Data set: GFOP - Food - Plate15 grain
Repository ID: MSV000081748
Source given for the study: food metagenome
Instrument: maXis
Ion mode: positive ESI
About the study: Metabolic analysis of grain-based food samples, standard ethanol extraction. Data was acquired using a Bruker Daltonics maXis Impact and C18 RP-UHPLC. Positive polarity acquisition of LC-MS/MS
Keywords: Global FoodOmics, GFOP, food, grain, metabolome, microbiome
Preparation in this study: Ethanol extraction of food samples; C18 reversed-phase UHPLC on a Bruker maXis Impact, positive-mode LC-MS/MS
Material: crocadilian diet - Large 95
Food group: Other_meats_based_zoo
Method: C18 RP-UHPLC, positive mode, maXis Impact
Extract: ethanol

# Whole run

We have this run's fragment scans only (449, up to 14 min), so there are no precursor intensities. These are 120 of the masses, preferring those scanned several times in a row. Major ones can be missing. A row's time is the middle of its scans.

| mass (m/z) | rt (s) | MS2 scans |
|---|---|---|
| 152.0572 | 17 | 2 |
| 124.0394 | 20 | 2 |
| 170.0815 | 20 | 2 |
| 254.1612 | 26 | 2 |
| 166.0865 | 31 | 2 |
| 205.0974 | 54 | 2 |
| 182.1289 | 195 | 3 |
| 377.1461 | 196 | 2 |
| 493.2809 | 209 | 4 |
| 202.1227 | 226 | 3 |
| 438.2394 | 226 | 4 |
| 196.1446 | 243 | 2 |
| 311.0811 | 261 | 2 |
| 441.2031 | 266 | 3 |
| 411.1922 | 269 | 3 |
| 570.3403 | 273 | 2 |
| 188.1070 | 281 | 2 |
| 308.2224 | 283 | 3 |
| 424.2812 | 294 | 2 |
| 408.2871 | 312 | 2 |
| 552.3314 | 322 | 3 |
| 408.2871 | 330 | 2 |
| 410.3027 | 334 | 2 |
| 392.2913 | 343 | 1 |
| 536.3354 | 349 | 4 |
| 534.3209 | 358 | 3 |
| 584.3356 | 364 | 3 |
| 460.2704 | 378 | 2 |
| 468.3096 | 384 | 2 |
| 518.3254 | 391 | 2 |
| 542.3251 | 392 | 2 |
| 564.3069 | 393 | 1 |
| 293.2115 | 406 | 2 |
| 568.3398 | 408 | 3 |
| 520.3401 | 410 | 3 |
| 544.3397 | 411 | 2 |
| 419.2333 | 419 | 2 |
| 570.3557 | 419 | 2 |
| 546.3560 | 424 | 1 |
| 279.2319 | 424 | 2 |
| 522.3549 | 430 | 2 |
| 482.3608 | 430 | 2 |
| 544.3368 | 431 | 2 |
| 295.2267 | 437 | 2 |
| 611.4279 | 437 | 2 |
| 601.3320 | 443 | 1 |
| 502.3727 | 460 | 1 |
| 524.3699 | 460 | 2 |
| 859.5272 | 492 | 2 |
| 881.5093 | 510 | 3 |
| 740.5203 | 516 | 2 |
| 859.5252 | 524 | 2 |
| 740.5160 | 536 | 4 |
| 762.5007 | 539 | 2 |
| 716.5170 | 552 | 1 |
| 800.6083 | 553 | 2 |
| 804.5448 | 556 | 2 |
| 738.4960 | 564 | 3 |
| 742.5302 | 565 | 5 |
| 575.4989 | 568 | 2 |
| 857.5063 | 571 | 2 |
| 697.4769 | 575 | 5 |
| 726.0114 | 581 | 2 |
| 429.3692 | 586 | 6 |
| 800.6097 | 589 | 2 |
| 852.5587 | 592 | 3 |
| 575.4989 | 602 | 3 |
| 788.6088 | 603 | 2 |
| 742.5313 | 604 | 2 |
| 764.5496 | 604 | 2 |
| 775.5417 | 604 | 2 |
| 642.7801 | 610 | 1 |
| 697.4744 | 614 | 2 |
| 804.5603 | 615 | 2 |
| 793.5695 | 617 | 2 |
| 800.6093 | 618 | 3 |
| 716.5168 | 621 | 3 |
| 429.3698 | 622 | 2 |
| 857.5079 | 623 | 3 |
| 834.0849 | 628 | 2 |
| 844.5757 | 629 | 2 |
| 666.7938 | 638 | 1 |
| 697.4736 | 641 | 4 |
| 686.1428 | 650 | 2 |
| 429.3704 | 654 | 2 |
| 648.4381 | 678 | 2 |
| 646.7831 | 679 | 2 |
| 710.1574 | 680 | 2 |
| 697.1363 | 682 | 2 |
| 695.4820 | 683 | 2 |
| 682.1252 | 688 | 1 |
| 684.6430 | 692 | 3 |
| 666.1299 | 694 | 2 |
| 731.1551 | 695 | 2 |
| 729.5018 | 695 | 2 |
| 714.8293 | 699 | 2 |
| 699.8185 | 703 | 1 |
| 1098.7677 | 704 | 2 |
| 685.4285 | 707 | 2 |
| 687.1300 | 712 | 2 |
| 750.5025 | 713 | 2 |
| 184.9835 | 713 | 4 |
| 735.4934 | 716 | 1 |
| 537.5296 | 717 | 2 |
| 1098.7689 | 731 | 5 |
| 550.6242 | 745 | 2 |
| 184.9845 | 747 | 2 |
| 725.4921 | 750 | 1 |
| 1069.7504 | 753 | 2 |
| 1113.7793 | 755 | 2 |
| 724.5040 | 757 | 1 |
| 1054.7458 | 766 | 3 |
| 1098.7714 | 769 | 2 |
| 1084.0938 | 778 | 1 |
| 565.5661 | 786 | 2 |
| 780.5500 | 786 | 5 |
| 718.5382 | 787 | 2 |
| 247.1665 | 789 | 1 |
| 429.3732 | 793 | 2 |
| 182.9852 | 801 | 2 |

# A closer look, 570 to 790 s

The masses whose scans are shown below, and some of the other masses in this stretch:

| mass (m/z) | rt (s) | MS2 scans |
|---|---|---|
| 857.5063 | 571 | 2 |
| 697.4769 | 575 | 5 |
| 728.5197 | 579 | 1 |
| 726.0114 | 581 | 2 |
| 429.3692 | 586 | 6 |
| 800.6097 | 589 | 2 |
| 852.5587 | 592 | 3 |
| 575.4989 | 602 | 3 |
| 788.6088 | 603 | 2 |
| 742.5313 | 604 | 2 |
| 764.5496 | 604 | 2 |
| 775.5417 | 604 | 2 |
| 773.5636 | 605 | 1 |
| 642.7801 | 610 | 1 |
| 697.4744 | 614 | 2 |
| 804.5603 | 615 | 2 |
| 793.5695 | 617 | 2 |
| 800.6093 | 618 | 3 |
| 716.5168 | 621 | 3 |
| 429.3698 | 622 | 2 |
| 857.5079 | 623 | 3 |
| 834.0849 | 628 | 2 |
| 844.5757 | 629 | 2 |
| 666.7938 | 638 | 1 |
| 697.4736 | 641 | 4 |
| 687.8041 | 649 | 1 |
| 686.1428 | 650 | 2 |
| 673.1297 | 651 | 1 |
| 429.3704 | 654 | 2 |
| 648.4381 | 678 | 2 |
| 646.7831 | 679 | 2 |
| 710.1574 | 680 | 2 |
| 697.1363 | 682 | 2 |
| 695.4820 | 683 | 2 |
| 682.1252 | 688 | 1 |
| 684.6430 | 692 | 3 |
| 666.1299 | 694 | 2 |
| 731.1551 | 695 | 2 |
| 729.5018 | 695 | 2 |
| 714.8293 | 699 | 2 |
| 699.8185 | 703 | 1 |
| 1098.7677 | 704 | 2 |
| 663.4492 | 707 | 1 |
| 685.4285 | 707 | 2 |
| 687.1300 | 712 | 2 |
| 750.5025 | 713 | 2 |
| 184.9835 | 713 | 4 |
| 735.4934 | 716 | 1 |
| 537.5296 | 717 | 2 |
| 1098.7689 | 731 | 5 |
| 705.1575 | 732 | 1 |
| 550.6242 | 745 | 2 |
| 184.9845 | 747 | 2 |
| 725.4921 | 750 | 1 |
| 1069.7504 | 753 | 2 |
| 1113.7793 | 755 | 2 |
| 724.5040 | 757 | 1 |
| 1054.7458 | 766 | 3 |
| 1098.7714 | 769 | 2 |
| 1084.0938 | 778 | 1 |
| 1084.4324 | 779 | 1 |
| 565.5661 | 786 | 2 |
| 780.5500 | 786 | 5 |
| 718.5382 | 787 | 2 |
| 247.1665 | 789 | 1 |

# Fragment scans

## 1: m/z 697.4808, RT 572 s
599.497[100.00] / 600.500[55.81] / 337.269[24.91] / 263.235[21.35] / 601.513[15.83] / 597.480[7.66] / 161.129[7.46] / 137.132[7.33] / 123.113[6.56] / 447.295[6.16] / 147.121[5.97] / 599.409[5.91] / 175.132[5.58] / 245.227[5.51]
Best ion formula, uncertain: C39H70O8P+. Another ion of the same compound would help confirm this.

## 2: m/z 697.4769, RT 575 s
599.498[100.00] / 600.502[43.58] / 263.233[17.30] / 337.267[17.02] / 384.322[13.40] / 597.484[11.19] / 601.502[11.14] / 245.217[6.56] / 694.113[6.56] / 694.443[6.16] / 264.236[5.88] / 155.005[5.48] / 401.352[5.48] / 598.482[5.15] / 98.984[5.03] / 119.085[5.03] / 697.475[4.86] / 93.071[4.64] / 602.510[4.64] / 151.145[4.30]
Mass differences fit H3PO4 to 599.498. Fragments with one fitting formula: 119.085 C9H11+. Formula: undetermined. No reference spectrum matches.

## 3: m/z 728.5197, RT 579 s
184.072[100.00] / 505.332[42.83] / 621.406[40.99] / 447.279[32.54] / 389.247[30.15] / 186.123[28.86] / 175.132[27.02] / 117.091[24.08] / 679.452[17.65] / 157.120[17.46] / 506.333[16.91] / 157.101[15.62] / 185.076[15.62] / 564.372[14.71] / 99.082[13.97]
PC 32:3, C40H74NO8P, [M+H]+; phosphatidylcholine by its class-specific fragments. Sum composition; the individual chains are not resolved.
Fragment ions: 505.332 = C26H50O7P+; 175.132 = C9H19O3+; 157.101 = C12H13+; 117.091 = C6H13O2+

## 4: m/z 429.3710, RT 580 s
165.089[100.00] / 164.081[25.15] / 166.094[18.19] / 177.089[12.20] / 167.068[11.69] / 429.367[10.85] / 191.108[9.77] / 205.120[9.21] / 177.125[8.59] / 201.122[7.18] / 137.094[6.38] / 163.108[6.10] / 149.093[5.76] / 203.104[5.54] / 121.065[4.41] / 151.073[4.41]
Best ion formula, uncertain: C29H49O2+. This scan alone may not settle the call. Some main peaks are unassigned, so the spectrum may be mixed.

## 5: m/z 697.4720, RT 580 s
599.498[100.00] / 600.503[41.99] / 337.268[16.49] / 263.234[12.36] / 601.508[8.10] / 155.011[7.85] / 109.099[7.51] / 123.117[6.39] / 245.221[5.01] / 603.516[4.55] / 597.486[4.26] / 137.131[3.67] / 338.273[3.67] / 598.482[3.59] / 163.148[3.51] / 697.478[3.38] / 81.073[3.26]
Mass differences fit H3PO4 to 599.498. Fragments with one fitting formula: 123.117 C9H15+. Formula: undetermined. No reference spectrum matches.

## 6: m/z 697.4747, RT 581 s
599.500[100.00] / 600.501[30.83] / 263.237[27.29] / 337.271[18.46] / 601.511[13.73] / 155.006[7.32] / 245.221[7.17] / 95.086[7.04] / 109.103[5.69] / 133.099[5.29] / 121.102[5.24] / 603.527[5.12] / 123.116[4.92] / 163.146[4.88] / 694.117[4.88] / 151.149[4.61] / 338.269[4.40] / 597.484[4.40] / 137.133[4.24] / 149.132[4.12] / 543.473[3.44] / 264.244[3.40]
Mass differences fit H3PO4 to 599.500. Fragments with one fitting formula: 95.086 C7H11+. Formula: undetermined. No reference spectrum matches.

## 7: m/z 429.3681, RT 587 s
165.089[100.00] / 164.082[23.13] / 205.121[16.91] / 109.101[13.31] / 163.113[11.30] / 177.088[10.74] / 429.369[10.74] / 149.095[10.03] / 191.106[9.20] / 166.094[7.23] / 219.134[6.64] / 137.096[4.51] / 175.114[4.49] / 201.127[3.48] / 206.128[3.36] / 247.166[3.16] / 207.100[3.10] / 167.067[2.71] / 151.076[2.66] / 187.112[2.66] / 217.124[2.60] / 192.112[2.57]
Fragments with one fitting formula: 163.113 C11H15O+, 109.101 C8H13+. Formula: undetermined. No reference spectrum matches.

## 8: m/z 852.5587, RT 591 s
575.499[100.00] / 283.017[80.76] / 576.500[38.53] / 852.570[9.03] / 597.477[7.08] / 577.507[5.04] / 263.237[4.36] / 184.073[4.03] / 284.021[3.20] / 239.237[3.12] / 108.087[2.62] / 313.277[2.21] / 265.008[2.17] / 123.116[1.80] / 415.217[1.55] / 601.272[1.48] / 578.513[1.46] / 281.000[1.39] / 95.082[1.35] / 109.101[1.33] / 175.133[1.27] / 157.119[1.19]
Best ion formula, uncertain: C43H83NO13P+.
Fragment ions: 852.570 = C43H83NO13P+ (precursor); 597.477 = C35H65O7+; 283.017 = C15H8O4P+; 263.237 = C18H31O+; 184.073 = C5H15NO4P+

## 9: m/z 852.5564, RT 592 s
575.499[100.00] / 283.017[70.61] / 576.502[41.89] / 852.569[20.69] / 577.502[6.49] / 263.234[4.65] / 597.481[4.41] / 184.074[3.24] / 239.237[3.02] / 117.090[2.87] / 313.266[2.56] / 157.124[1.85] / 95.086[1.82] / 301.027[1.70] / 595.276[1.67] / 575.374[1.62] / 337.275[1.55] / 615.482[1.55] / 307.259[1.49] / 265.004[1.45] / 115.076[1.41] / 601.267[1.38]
Best ion formula, uncertain: C43H83NO13P+.

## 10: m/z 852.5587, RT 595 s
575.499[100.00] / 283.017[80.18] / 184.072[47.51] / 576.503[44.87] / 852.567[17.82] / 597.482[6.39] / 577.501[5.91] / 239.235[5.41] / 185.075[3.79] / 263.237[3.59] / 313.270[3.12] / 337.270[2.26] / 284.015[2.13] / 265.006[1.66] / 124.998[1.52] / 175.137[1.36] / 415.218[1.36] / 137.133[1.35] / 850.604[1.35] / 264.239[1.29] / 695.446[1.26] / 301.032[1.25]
phosphatidylinositol; PI 34:2; C43H79O13P; [M+NH4]+.
Fragment ions: 852.567 = C43H83NO13P+ (precursor); 283.017 = C15H8O4P+

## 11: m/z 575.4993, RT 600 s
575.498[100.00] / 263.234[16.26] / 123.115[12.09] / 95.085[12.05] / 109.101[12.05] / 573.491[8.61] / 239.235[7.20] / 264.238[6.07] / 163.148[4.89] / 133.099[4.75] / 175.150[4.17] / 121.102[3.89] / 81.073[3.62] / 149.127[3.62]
Fragments with one fitting formula: 163.148 C12H19+, 121.102 C9H13+, 109.101 C8H13+, 95.085 C7H11+. Formula: undetermined. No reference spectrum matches.

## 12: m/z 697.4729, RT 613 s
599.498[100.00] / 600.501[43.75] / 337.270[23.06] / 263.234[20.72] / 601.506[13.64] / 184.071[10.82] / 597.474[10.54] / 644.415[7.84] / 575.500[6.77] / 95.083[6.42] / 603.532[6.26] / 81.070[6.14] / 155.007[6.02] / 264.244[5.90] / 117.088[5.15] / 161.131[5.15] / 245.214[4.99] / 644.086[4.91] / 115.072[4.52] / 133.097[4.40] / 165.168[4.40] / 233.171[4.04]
Mass differences fit H3PO4 to 599.498. Fragments with one fitting formula: 81.070 C6H9+. Formula: undetermined. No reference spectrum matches.

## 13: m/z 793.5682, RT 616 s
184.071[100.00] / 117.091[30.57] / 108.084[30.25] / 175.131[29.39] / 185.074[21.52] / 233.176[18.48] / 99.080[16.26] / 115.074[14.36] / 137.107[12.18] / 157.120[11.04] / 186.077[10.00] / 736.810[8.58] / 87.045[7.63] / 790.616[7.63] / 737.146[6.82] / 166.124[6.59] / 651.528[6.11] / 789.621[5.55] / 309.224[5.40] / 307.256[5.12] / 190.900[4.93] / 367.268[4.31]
Fragments with one fitting formula: 166.124 C10H16NO+, 137.107 C8H13N2+, 87.045 C4H7O2+. Formula: undetermined. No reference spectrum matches.

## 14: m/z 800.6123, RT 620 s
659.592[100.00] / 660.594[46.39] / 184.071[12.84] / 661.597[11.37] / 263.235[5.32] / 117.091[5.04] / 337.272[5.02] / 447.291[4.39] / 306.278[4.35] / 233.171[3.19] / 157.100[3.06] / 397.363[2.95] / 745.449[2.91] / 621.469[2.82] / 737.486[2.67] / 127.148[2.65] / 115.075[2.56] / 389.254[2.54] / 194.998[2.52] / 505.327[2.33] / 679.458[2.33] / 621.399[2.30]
Best ion formula, uncertain: C45H87NO8P+. This scan alone may not settle the call.
Fragment ions: 117.091 = C6H13O2+

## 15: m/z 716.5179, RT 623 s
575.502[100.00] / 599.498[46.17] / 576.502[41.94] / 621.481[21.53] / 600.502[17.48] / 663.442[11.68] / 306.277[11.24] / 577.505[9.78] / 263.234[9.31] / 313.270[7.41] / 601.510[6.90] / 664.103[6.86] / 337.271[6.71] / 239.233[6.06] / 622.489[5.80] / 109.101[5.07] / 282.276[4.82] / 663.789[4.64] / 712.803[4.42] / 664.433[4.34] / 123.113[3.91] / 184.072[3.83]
Mass differences fit C2H8NO4P to 575.502. Fragments with one fitting formula: 109.101 C8H13+. Formula: undetermined. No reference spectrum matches.

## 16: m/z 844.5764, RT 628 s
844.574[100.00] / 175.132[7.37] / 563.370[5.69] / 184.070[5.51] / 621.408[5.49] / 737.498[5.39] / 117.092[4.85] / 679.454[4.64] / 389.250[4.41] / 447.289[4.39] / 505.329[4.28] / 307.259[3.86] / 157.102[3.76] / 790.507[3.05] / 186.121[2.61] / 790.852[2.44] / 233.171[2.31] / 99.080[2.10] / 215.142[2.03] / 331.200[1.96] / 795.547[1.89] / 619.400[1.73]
Fragments with one fitting formula: 157.102 C12H13+. Formula: undetermined. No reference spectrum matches.

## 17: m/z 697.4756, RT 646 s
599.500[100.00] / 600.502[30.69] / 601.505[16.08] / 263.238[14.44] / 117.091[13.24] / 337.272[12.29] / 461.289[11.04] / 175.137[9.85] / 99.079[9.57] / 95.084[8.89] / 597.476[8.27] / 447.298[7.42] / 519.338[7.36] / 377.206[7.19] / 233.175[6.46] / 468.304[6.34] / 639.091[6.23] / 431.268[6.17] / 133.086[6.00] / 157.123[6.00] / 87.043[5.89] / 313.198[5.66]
Mass differences fit H3PO4 to 599.500. Fragments with one fitting formula: 157.123 C9H17O2+, 87.043 C4H7O2+. Formula: undetermined. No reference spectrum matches.

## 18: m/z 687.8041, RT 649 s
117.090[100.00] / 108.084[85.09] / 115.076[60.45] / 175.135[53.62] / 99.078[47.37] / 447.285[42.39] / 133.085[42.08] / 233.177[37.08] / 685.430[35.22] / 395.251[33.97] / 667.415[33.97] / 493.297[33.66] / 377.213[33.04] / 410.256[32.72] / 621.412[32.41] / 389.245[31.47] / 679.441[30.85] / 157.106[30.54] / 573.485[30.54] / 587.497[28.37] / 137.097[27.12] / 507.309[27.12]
Fragments with one fitting formula: 137.097 C9H13O+, 115.076 C6H11O2+. Formula: undetermined. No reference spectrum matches.

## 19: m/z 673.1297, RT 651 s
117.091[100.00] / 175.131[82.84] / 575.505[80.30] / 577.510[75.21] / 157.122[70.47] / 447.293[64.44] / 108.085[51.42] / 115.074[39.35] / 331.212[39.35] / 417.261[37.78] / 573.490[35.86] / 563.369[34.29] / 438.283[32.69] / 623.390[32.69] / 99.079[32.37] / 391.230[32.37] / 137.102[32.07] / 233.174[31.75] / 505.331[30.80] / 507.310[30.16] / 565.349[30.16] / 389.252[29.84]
Fragments with one fitting formula: 117.091 C6H13O2+. Formula: undetermined. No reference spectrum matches.

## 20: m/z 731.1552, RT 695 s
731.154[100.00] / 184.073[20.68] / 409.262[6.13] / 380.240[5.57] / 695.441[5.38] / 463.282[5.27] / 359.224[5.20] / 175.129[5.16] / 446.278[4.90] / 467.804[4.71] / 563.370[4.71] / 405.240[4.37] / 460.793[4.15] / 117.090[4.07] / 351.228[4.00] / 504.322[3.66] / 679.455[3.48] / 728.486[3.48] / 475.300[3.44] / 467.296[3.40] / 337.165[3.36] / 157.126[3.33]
Formula: undetermined. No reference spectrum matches.

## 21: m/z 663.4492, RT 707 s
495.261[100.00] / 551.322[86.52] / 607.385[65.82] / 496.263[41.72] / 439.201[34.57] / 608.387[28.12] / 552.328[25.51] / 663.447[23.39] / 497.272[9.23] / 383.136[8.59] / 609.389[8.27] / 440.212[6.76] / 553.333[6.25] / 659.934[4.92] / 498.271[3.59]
Mass differences fit C4H8 to 607.385. Ranked ion formulas (unconfirmed): C38H63O9+ 0.15. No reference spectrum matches.

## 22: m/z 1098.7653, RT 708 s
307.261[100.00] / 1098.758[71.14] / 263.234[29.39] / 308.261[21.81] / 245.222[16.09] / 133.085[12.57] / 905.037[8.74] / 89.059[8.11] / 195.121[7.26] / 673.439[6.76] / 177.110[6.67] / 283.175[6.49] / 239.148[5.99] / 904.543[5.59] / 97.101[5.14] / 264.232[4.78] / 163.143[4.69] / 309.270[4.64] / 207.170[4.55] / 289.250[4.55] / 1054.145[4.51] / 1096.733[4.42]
Fragments with one fitting formula: 97.101 C7H13+, 89.059 C4H9O2+. Formula: undetermined. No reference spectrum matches.

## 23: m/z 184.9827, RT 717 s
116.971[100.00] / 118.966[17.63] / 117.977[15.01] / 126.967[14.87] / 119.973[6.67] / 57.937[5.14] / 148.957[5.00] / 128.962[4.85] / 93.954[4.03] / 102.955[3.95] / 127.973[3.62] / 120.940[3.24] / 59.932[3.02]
Likely inorganic or metal-containing ion.

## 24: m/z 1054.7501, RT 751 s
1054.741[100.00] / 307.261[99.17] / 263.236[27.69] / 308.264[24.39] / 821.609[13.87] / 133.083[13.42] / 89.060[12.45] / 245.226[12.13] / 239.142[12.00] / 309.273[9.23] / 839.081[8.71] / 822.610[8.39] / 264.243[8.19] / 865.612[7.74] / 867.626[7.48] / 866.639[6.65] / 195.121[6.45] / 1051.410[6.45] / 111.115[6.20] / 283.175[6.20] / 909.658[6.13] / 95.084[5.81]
Fragments with one fitting formula: 89.060 C4H9O2+. Formula: undetermined. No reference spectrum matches.

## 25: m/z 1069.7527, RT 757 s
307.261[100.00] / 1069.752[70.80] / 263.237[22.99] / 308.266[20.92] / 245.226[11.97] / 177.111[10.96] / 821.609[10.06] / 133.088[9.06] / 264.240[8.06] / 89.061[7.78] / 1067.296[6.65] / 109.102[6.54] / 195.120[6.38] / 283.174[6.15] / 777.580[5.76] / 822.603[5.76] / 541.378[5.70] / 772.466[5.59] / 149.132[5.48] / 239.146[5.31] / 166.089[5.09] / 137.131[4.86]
Fragments with one fitting formula: 149.132 C11H17+, 109.102 C8H13+, 89.061 C4H9O2+. Formula: undetermined. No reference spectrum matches.

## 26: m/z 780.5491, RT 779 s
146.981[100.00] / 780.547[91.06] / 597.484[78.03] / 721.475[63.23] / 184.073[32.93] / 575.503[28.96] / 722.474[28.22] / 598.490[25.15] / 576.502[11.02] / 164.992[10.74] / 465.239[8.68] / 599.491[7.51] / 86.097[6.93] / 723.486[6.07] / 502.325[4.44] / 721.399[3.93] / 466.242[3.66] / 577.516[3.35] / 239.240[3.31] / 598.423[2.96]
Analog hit: PC 34:1 | [M+Na]+ | delta -2.0157 | -H2. Ion C42H80NNaO8P+, neutral C42H80NO8P. Reads as two fewer hydrogens (one more ring or double bond). The scaffold is a hypothesis.
Fragment ions: 780.547 = C42H80NNaO8P+ (precursor); 722.474 = C38H70NNaO8P+ (loss of C4H10); 721.475 = C39H71NaO8P+ (loss of C3H9N); 465.239 = C23H39NaO6P+

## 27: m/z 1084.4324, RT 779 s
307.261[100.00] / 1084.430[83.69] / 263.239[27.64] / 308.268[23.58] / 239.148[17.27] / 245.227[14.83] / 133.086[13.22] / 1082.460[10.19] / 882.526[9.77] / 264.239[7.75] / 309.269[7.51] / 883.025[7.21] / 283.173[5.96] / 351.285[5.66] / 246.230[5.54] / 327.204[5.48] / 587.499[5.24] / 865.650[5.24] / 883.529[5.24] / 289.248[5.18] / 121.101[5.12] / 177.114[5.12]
Fragments with one fitting formula: 133.086 C6H13O3+, 121.101 C9H13+. Formula: undetermined. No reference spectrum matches.

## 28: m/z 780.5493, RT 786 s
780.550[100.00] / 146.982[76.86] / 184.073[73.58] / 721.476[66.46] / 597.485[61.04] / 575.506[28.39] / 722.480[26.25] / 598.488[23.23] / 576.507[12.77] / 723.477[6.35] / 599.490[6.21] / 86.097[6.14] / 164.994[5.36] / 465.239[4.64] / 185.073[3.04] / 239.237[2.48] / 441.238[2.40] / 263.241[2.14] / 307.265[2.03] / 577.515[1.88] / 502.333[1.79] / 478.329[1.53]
The ion is C42H80NNaO8P+. Likely class: Glycerophospholipids.
Fragment ions: 780.550 = C42H80NNaO8P+ (precursor); 721.476 = C39H71NaO8P+ (loss of C3H9N); 575.506 = C37H67O4+; 465.239 = C23H39NaO6P+; 146.982 = C2H5NaO4P+; 86.097 = C5H12N+

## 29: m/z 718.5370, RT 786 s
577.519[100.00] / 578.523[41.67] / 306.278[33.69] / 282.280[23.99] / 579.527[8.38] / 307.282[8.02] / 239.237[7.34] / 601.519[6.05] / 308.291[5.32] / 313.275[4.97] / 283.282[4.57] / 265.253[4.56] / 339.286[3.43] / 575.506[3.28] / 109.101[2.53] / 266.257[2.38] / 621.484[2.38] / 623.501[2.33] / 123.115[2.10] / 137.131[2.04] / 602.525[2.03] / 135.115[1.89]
[M+H]+ of PE 34:1, C39H76NO8P (rule-based lipid annotation).
Fragment ions: 577.519 = C37H69O4+; 313.275 = C19H37O3+; 306.278 = C20H36NO+; 282.280 = C18H36NO+; 265.253 = C18H33O+; 239.237 = C16H31O+

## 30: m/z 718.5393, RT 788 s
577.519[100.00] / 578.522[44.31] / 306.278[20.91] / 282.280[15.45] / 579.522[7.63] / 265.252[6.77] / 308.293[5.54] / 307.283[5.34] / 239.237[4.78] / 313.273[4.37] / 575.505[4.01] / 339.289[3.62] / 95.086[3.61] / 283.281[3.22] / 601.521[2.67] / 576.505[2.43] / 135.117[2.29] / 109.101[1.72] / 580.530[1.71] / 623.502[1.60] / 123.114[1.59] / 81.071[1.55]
Level 3: PE 34:1 | C39H76NO8P | [M+H]+. Sum composition; the individual chains are not resolved.
Fragment ions: 577.519 = C37H69O4+; 575.505 = C37H67O4+; 313.273 = C19H37O3+; 306.278 = C20H36NO+; 282.280 = C18H36NO+; 265.252 = C18H33O+; 239.237 = C16H31O+

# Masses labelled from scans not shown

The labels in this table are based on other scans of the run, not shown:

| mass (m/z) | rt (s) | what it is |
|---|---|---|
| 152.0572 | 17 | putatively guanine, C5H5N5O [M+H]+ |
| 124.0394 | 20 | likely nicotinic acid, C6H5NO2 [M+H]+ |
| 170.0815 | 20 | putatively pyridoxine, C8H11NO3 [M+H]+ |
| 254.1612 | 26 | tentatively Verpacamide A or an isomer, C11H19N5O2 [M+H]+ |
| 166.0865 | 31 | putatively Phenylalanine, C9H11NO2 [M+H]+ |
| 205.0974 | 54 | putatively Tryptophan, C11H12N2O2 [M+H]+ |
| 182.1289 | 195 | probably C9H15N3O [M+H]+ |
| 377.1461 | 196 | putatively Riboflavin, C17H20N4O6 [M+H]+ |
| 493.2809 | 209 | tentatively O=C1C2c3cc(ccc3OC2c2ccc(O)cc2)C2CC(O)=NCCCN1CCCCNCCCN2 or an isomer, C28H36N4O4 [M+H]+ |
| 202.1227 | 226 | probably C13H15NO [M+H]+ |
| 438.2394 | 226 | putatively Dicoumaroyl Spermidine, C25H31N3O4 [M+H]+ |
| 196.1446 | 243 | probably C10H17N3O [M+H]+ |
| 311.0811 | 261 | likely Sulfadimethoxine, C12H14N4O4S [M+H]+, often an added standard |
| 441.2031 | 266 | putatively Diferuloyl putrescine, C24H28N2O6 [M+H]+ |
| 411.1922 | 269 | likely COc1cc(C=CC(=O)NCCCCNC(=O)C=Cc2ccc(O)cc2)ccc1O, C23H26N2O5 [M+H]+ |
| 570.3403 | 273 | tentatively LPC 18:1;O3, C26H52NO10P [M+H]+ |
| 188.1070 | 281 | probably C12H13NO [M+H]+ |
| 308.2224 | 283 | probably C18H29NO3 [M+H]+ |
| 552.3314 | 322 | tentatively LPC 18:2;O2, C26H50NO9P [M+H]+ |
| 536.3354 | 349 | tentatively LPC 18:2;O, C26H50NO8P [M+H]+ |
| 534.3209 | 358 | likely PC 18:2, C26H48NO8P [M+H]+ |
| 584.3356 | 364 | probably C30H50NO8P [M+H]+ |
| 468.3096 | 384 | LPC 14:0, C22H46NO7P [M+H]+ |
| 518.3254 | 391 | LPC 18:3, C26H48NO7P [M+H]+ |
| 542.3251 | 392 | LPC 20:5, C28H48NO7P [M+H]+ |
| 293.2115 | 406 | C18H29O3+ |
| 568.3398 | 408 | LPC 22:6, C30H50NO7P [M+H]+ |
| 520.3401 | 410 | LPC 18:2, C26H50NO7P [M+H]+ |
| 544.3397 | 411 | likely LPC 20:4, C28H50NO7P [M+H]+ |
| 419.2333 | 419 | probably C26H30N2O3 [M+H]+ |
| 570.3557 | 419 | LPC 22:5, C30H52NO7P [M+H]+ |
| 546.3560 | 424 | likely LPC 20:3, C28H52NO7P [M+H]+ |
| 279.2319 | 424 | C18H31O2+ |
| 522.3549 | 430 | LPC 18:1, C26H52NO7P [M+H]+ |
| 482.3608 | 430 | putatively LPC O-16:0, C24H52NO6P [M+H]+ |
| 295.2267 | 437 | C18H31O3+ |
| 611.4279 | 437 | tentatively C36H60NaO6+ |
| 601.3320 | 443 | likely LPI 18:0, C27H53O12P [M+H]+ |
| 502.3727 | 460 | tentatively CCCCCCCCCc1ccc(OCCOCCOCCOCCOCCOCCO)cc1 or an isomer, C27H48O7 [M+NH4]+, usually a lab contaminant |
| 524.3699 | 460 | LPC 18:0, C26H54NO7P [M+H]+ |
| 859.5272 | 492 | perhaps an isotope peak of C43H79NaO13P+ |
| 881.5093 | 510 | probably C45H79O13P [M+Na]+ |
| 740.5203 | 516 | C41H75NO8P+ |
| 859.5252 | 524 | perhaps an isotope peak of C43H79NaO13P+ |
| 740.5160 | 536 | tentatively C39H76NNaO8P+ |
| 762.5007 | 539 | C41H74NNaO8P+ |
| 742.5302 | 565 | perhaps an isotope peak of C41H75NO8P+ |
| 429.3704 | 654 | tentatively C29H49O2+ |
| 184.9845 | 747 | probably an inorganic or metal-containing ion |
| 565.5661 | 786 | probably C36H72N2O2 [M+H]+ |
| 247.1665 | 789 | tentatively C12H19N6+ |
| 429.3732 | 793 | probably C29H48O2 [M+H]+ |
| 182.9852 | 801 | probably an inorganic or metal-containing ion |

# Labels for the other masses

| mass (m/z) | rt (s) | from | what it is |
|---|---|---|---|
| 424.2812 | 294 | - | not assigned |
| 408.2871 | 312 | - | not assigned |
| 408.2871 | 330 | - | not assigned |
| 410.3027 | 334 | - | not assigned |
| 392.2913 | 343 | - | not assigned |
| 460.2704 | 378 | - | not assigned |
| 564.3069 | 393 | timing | probably [M+Na]+ of the molecule that gives 542.3251 (LPC 20:5) |
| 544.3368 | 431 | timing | probably [M+Na]+ of the molecule that gives 522.3549 (LPC 18:1) |
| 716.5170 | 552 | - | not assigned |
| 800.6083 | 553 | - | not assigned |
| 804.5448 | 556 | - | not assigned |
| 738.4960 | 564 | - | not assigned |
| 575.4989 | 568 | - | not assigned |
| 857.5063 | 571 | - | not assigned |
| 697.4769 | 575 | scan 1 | tentatively C39H70O8P+ |
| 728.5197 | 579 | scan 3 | PC 32:3, C40H74NO8P [M+H]+ |
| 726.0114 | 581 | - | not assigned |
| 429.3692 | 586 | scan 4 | tentatively C29H49O2+ (the spectrum may be mixed) |
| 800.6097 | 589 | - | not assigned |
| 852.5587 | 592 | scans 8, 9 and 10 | PI 34:2, C43H79O13P [M+NH4]+ |
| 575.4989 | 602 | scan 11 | not assigned |
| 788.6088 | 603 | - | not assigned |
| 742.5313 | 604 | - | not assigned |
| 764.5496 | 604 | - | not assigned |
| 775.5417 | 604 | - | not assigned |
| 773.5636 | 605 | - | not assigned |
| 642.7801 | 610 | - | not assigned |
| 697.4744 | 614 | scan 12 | not assigned |
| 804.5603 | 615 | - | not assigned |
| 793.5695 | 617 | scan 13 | not assigned |
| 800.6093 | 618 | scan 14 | tentatively C45H87NO8P+ |
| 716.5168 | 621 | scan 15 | not assigned |
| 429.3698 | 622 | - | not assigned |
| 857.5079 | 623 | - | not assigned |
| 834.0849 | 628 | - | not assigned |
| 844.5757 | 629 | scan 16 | not assigned |
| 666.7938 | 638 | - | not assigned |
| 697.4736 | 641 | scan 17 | not assigned |
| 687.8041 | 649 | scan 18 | not assigned |
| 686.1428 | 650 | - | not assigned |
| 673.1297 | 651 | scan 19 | not assigned |
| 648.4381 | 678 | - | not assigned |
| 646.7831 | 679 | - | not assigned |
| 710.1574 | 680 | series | probably an ethoxylated polymer, one of a series with steps of C2H4O |
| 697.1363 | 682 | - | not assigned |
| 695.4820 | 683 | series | probably an ethoxylated polymer, one of a series with steps of C2H4O |
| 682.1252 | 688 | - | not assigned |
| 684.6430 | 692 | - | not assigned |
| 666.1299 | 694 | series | probably an ethoxylated polymer, one of a series with steps of C2H4O |
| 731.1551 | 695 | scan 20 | not assigned |
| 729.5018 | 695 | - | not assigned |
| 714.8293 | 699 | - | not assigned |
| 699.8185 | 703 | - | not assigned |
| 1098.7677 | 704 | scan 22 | not assigned |
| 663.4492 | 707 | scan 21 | not assigned |
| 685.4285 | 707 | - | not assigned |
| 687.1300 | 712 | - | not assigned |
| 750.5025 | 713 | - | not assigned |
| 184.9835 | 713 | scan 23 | probably an inorganic or metal-containing ion |
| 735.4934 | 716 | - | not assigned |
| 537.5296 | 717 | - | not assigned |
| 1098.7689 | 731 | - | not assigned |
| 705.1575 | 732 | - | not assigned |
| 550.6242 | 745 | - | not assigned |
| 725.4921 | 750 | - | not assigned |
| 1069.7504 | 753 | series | probably an ethoxylated polymer, one of a series with steps of C2H4O |
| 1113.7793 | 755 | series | probably an ethoxylated polymer, one of a series with steps of C2H4O |
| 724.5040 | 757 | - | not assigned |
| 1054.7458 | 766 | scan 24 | not assigned |
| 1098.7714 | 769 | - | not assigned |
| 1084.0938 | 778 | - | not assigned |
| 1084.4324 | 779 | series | probably an ethoxylated polymer, one of a series with steps of C2H4O |
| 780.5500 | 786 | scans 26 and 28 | probably C42H80NO8P [M+Na]+ |
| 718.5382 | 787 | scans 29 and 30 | PE 34:1, C39H76NO8P [M+H]+ |

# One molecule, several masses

- At 392 s, 2 masses probably come from one molecule, LPC 20:5 (C28H48NO7P): 542.3251 [M+H]+ and 564.3069 [M+Na]+.
- At 430 s, 2 masses probably come from one molecule, LPC 18:1 (C26H52NO7P): 522.3549 [M+H]+ and 544.3368 [M+Na]+.